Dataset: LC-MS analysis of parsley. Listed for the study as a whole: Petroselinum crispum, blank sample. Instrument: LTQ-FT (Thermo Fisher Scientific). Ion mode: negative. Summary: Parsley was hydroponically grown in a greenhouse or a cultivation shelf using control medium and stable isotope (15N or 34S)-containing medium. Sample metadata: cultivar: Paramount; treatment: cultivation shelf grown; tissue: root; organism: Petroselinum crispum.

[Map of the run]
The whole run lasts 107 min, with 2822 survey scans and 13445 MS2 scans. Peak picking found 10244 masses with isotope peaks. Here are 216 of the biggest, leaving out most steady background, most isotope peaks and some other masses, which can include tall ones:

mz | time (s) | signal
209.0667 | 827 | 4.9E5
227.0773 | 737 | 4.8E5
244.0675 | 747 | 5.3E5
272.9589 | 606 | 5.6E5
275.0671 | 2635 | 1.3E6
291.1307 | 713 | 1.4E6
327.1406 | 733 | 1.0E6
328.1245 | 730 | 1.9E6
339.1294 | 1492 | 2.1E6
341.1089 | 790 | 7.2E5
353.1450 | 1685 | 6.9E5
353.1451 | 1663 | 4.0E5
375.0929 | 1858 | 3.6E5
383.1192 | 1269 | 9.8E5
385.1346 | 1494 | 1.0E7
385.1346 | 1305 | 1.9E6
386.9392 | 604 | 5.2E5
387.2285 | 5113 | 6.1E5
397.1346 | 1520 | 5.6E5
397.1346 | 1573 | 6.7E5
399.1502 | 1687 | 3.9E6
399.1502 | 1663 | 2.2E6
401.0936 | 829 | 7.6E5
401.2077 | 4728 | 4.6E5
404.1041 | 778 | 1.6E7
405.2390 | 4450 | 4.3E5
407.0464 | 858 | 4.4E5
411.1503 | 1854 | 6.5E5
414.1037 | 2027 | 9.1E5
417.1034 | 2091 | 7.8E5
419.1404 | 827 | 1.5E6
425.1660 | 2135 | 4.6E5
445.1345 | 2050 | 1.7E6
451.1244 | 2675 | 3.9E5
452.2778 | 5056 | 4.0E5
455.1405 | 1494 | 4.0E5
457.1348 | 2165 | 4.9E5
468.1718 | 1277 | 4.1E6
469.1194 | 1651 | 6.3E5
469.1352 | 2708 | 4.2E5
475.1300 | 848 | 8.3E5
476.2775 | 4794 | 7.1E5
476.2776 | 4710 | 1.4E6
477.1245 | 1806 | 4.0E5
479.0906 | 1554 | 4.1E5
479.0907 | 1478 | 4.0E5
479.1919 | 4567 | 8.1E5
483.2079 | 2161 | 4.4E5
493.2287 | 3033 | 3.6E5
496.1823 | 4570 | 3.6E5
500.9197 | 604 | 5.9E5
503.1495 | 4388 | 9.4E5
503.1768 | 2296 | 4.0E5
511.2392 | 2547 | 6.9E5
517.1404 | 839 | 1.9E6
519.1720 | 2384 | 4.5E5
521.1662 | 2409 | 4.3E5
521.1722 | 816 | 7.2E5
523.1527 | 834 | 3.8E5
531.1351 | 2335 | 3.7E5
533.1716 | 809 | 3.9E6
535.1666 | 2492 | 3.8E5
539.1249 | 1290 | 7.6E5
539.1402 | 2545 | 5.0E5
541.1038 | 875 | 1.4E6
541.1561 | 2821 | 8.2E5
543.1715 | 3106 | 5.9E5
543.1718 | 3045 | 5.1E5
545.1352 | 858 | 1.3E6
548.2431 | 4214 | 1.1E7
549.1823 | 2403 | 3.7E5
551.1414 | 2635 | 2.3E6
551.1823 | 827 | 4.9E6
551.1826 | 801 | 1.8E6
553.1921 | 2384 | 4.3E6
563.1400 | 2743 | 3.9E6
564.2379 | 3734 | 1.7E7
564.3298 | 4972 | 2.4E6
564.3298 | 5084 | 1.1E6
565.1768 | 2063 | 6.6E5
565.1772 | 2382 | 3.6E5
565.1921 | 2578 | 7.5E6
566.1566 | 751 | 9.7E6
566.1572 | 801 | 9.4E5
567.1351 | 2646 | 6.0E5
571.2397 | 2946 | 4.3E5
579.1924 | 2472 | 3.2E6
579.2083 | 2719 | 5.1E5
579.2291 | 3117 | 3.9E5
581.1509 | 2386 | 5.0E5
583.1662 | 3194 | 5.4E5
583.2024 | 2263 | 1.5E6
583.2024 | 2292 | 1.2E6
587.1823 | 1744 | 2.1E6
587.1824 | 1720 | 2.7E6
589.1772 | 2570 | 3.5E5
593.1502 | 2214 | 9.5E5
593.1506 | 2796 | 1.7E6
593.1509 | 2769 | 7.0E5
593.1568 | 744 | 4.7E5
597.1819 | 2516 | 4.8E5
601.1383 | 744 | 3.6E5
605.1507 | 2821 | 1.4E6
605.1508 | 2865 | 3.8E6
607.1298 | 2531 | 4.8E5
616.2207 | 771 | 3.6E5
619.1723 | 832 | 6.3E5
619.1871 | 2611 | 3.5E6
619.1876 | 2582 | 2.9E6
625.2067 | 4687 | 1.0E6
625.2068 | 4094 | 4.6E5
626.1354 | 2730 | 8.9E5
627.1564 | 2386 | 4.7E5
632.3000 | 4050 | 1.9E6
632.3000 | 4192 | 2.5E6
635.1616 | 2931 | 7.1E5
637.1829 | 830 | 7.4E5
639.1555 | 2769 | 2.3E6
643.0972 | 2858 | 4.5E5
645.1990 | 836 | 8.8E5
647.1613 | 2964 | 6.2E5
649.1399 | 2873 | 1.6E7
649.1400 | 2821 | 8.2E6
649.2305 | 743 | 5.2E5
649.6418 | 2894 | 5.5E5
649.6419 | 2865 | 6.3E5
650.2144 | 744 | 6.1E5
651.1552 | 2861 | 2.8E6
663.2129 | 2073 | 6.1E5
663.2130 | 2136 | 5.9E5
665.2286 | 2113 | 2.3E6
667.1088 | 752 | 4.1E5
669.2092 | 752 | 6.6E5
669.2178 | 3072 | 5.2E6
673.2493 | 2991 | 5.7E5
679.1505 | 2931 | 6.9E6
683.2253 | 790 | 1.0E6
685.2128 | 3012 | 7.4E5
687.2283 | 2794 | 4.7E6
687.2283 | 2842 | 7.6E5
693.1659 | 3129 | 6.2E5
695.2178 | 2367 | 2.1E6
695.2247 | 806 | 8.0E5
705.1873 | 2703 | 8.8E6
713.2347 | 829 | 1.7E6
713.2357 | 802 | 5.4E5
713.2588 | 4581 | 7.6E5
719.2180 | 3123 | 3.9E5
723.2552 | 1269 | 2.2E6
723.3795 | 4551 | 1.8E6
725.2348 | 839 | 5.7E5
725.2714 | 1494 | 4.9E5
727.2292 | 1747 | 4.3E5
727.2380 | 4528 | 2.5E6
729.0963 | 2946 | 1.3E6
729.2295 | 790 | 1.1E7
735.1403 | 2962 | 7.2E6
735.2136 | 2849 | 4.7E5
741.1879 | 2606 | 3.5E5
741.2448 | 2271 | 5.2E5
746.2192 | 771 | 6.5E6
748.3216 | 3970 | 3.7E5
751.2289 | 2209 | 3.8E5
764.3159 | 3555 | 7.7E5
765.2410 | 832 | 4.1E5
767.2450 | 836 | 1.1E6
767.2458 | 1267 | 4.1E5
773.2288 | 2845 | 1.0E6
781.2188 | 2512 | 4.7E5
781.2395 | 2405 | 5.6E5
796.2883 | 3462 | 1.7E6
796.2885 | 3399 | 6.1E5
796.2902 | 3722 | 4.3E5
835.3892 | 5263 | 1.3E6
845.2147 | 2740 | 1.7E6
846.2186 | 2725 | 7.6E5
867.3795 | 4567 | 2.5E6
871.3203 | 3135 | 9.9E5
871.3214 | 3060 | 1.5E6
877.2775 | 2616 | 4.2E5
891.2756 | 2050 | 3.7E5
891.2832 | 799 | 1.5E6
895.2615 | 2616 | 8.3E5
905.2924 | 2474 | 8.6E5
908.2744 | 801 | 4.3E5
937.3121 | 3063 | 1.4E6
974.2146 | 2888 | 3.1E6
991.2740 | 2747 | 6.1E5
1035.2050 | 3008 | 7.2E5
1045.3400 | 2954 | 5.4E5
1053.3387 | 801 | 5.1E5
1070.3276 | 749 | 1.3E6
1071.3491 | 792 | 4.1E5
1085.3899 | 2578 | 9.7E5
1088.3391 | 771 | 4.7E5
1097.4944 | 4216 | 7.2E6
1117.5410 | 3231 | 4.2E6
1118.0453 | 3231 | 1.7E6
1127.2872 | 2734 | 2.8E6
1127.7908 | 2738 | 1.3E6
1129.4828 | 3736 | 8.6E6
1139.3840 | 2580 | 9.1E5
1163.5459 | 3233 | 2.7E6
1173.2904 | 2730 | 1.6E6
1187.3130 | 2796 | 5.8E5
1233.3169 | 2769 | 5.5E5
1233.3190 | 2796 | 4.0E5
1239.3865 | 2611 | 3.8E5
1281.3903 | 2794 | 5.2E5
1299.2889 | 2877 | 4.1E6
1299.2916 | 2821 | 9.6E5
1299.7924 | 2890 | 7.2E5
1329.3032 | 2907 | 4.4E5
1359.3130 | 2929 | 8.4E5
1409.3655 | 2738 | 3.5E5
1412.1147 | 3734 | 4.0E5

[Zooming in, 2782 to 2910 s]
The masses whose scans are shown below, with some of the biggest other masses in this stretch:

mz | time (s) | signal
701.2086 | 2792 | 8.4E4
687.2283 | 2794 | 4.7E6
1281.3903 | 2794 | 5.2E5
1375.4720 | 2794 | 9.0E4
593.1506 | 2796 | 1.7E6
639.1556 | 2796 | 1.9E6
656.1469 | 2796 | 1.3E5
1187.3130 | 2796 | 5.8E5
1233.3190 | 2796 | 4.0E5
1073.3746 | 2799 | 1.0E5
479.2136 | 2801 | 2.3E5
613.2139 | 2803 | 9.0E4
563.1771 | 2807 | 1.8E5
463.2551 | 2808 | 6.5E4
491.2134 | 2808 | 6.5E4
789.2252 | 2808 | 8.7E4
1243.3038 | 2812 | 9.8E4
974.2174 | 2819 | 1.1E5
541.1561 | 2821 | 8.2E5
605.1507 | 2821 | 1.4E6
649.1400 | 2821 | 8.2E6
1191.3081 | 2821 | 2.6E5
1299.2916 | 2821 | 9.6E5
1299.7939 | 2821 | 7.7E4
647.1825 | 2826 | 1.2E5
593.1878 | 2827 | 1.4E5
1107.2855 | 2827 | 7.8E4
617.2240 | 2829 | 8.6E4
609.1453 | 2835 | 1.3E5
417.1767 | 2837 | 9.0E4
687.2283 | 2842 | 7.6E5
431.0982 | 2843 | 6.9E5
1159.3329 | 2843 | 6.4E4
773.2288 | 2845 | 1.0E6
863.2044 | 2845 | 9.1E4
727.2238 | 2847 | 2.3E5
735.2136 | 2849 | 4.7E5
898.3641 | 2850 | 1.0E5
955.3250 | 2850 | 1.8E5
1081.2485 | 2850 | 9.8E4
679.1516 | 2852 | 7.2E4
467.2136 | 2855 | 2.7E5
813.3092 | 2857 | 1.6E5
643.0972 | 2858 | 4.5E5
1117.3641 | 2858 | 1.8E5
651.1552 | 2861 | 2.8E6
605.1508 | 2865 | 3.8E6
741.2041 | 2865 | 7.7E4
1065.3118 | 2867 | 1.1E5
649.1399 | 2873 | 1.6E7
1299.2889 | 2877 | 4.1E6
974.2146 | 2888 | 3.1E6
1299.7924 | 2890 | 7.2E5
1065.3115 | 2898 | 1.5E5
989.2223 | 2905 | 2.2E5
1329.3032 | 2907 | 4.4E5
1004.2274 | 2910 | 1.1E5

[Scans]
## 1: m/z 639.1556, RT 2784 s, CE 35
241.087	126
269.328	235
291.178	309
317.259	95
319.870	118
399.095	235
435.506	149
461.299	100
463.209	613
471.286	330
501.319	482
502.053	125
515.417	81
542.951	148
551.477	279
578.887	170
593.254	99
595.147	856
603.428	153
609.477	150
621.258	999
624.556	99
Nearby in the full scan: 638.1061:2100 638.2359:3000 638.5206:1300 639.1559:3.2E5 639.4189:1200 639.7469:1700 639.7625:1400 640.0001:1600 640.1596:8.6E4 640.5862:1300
Ion formula probably C28H31O17-. Some main peaks are unassigned, so the spectrum may be mixed.

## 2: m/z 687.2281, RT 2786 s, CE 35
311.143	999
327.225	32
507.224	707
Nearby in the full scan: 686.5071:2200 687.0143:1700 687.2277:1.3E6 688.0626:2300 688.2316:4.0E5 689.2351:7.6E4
Ranked ion formulas (unconfirmed): C26H45N2O15P2- 0.13. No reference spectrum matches.

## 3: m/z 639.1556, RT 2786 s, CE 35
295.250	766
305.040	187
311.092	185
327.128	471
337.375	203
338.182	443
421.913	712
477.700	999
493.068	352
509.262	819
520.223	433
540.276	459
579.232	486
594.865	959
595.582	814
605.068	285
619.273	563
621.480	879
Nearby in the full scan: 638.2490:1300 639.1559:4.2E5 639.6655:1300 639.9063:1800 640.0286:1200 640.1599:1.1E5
Ion formula probably C28H31O17-. Some main peaks are unassigned, so the spectrum may be mixed.

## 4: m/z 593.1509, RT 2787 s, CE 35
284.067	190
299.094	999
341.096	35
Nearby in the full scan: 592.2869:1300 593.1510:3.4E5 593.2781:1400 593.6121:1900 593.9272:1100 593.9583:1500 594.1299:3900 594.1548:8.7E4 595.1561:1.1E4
Comes out with scan 1, and together they fit one molecule, C27H30O15, as [M+HCOO]- there and [M-H]- here. So this ion is probably C27H29O15-.
Possible structures for C26H28O13 [M+HCOO]- (probability):
- COc1ccc2c(c1OC)OC1c3ccc(OC4OC(COC(=O)CC(=O)O)C(O)C(O)C4O)cc3OCC21 (0.31)
- something else (0.69)
Annotated peaks:
- m/z 299.094 C17H15O5-

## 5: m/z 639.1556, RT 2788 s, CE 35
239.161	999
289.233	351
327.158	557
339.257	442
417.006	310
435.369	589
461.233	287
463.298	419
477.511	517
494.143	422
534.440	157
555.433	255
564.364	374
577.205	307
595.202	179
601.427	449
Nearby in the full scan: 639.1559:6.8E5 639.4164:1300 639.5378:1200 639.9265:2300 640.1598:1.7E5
Ion formula probably C28H31O17-. This ion alone may not settle the call. Some main peaks are unassigned, so the spectrum may be mixed.

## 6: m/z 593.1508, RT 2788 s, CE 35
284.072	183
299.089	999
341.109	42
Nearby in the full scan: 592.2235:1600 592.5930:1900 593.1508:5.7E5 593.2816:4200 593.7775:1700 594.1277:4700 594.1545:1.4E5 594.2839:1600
Appears at about the same time as scan 1, and together they fit one molecule, C27H30O15, as [M+HCOO]- there and [M-H]- here. The ion is then C27H29O15-.

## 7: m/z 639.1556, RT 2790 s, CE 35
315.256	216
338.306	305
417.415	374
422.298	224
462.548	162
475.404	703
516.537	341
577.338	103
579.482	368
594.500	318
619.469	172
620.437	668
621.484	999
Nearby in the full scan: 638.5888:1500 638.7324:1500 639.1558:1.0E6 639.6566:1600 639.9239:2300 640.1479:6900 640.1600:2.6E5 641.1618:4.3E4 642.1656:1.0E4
Ion formula C28H31O17-; adduct and structure open. This scan alone may not settle the call. Some main peaks are unassigned, so the spectrum may be mixed.

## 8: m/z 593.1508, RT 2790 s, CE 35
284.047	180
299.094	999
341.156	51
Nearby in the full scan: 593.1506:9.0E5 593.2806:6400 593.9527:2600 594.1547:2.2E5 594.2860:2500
Elutes with scan 1, and the two masses fit one molecule, C27H30O15, as [M+HCOO]- there and [M-H]- here. That would make the ion C27H29O15-.

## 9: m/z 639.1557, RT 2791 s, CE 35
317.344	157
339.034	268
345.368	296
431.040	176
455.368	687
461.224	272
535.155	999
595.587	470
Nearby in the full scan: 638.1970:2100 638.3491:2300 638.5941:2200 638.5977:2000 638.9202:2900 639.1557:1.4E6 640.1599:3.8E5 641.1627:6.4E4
Ion formula C28H31O17-; adduct and structure open. This scan alone may not settle the call. Some main peaks are unassigned, so the spectrum may be mixed.

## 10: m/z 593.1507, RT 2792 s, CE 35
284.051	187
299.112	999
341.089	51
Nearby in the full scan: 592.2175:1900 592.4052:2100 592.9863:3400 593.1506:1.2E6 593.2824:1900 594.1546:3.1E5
Appears at about the same time as scan 1, and the two masses fit one molecule, C27H30O15, as [M+HCOO]- there and [M-H]- here. So this ion is probably C27H29O15-.
Possible structures for C27H30O15 [M-H]- (probability):
- kaempferol-3-O-rutinoside, CC1OC(OCC2OC(Oc3c(-c4ccc(O)cc4)oc4cc(O)cc(O)c4c3=O)C(O)C(O)C2O)C(O)C(O)C1O (0.15)
- something else (0.85)
Annotated peaks:
- m/z 341.089 C15H17O9-
- m/z 299.112 C14H19O7-

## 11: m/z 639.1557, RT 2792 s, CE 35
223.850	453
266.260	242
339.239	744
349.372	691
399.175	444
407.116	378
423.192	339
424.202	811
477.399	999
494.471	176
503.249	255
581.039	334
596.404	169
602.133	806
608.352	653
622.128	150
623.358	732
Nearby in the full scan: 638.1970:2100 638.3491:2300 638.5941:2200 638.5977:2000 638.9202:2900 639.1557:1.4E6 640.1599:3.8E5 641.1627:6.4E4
Ion formula C28H31O17-; adduct and structure open. This scan alone may not settle the call. Some main peaks are unassigned, so the spectrum may be mixed.

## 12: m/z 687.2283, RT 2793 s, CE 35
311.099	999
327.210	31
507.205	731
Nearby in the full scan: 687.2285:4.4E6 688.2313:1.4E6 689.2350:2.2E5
Ranked ion formulas (unconfirmed): C38H41O8P2- 0.27. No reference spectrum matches.

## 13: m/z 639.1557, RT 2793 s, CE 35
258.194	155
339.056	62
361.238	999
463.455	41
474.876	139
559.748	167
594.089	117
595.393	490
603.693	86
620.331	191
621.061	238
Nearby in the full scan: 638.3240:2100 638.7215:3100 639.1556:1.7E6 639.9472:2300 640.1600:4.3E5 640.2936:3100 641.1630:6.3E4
Ion formula C28H31O17-; adduct and structure open. Some main peaks are unassigned, so the spectrum may be mixed.

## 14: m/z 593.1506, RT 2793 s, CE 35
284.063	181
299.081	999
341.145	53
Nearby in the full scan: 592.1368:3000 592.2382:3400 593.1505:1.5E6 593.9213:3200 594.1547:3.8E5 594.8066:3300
Elutes with scan 1, and the two masses fit one molecule, C27H30O15, as [M+HCOO]- there and [M-H]- here. The ion is then C27H29O15-.

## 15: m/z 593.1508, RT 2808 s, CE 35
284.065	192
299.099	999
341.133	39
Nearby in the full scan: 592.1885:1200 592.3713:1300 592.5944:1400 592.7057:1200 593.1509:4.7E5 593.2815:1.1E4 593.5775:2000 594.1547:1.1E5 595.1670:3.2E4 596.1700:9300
This mass peaks at the same time as that of scan 1, and together they fit one molecule, C27H30O15, as [M+HCOO]- there and [M-H]- here. So this ion is probably C27H29O15-.
Annotated peaks:
- m/z 299.099 C10H19O10-

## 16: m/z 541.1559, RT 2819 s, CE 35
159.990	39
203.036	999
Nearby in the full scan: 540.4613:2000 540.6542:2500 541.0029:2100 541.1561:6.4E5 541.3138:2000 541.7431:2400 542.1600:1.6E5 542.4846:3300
Ion formula C24H29O14-; adduct and structure open. Confidence 0.95.
Annotated peaks:
- m/z 203.036 C11H7O4-

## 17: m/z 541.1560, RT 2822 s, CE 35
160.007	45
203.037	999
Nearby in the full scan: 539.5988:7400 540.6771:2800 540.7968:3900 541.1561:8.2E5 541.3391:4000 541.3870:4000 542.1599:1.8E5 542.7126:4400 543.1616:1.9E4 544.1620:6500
Ion formula C24H29O14-; adduct and structure open. This scan alone may not settle the call.

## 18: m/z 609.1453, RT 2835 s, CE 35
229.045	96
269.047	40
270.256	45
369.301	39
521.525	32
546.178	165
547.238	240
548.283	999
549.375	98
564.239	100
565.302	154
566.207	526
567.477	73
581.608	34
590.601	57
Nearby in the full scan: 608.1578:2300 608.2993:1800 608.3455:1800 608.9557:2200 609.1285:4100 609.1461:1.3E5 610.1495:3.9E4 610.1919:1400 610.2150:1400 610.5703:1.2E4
Ion formula probably C27H29O16-. Some main peaks are unassigned, so the spectrum may be mixed.

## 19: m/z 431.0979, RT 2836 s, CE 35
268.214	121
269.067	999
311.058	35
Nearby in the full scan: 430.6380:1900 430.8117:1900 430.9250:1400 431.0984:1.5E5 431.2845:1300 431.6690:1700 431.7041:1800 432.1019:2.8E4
Ion formula C21H19O10-; adduct and structure open. Confidence 0.93.
Annotated peaks:
- m/z 269.067 C12H13O7-

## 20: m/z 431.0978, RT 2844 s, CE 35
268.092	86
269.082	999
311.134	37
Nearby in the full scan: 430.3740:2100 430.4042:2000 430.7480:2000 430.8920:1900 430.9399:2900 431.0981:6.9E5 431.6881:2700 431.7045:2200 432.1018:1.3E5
Ion formula probably C21H19O10-. This scan alone may not settle the call. Confidence 0.86.
Annotated peaks:
- m/z 269.082 C16H13O4-

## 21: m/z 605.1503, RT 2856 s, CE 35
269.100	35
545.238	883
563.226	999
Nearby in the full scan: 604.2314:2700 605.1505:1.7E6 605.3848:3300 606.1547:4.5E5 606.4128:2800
Ion formula C28H29O15-; adduct and structure open. This scan alone may not settle the call. Some main peaks are unassigned, so the spectrum may be mixed.

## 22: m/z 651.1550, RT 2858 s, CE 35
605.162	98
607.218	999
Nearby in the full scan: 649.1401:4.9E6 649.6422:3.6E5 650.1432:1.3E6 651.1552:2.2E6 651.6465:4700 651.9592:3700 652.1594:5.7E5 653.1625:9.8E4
Ion formula probably C29H31O17-. This ion alone may not settle the call. Some main peaks are unassigned, so the spectrum may be mixed.

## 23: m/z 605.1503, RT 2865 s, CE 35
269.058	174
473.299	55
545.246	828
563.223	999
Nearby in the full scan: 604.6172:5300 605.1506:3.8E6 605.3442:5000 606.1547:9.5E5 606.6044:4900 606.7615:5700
Ion formula C28H29O15-; adduct and structure open. This scan alone may not settle the call. Some main peaks are unassigned, so the spectrum may be mixed.

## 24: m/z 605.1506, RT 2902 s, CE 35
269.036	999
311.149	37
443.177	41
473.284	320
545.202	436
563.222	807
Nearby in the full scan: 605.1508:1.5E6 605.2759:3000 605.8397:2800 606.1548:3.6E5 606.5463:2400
Ion formula C28H29O15-; adduct and structure open. This scan alone may not settle the call. Some main peaks are unassigned, so the spectrum may be mixed.

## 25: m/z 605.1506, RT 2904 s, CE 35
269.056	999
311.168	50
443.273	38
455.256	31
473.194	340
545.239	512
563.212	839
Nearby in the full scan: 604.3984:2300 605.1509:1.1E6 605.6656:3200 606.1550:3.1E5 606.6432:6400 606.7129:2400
Ion formula C28H29O15-; adduct and structure open. This scan alone may not settle the call. Some main peaks are unassigned, so the spectrum may be mixed.

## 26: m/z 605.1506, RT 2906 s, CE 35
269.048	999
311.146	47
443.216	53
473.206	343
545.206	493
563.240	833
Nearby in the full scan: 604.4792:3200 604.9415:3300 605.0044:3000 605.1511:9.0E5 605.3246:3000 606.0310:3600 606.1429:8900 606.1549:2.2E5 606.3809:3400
Ion formula C28H29O15-; adduct and structure open. This scan alone may not settle the call. Some main peaks are unassigned, so the spectrum may be mixed.

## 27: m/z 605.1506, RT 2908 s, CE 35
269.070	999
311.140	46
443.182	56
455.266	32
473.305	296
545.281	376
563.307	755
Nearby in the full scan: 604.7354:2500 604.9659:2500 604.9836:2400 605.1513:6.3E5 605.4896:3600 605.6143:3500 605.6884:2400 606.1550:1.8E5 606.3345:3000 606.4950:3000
Ion formula C28H29O15-; adduct and structure open. This scan alone may not settle the call. Some main peaks are unassigned, so the spectrum may be mixed.

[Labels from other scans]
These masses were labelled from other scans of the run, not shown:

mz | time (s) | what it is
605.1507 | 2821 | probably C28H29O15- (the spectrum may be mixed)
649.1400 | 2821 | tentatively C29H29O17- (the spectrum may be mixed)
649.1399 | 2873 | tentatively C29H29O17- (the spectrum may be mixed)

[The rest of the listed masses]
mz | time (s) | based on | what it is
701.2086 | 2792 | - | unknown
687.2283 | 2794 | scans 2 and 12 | unknown
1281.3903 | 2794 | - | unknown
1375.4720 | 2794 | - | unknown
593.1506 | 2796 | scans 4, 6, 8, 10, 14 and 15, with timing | probably [M-H]- of the molecule that gives 639.1556 (tentatively C27H30O15)
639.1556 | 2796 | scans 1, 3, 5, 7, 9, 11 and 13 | tentatively C28H31O17- (the spectrum may be mixed), which with 593.1506 and 656.1469 fits [M+HCOO]- of C27H30O15
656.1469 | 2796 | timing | probably [M+NO3]- of the molecule that gives 639.1556 (tentatively C27H30O15)
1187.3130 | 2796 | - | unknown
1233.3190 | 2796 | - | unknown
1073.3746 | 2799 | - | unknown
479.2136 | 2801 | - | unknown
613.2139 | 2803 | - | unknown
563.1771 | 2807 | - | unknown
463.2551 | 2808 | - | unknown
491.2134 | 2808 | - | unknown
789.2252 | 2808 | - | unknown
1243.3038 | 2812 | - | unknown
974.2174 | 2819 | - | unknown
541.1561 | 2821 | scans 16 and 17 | C24H29O14-
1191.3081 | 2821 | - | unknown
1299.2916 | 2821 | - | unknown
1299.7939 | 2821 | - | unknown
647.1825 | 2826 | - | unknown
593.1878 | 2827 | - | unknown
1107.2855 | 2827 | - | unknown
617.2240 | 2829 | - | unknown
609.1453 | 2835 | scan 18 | tentatively C27H29O16- (the spectrum may be mixed)
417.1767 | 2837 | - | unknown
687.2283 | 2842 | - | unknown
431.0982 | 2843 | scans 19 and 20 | C21H19O10-
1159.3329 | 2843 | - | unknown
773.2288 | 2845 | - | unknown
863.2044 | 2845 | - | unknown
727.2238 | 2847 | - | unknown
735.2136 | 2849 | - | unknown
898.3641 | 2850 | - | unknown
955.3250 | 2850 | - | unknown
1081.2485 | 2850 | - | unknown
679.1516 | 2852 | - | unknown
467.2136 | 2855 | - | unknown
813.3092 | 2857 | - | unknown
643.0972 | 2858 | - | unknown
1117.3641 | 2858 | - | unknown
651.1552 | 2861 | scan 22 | tentatively C29H31O17- (the spectrum may be mixed)
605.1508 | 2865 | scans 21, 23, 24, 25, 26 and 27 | probably C28H29O15- (the spectrum may be mixed)
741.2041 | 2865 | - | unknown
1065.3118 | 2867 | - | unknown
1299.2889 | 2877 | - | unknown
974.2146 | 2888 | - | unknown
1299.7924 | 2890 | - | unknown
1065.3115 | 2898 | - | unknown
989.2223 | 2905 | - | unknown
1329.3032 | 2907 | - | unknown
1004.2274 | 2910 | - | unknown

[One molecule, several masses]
- At 2796 s, 3 masses probably come from one molecule, C27H30O15: 639.1556 [M+HCOO]-, 593.1506 [M-H]- and 656.1469 [M+NO3]-.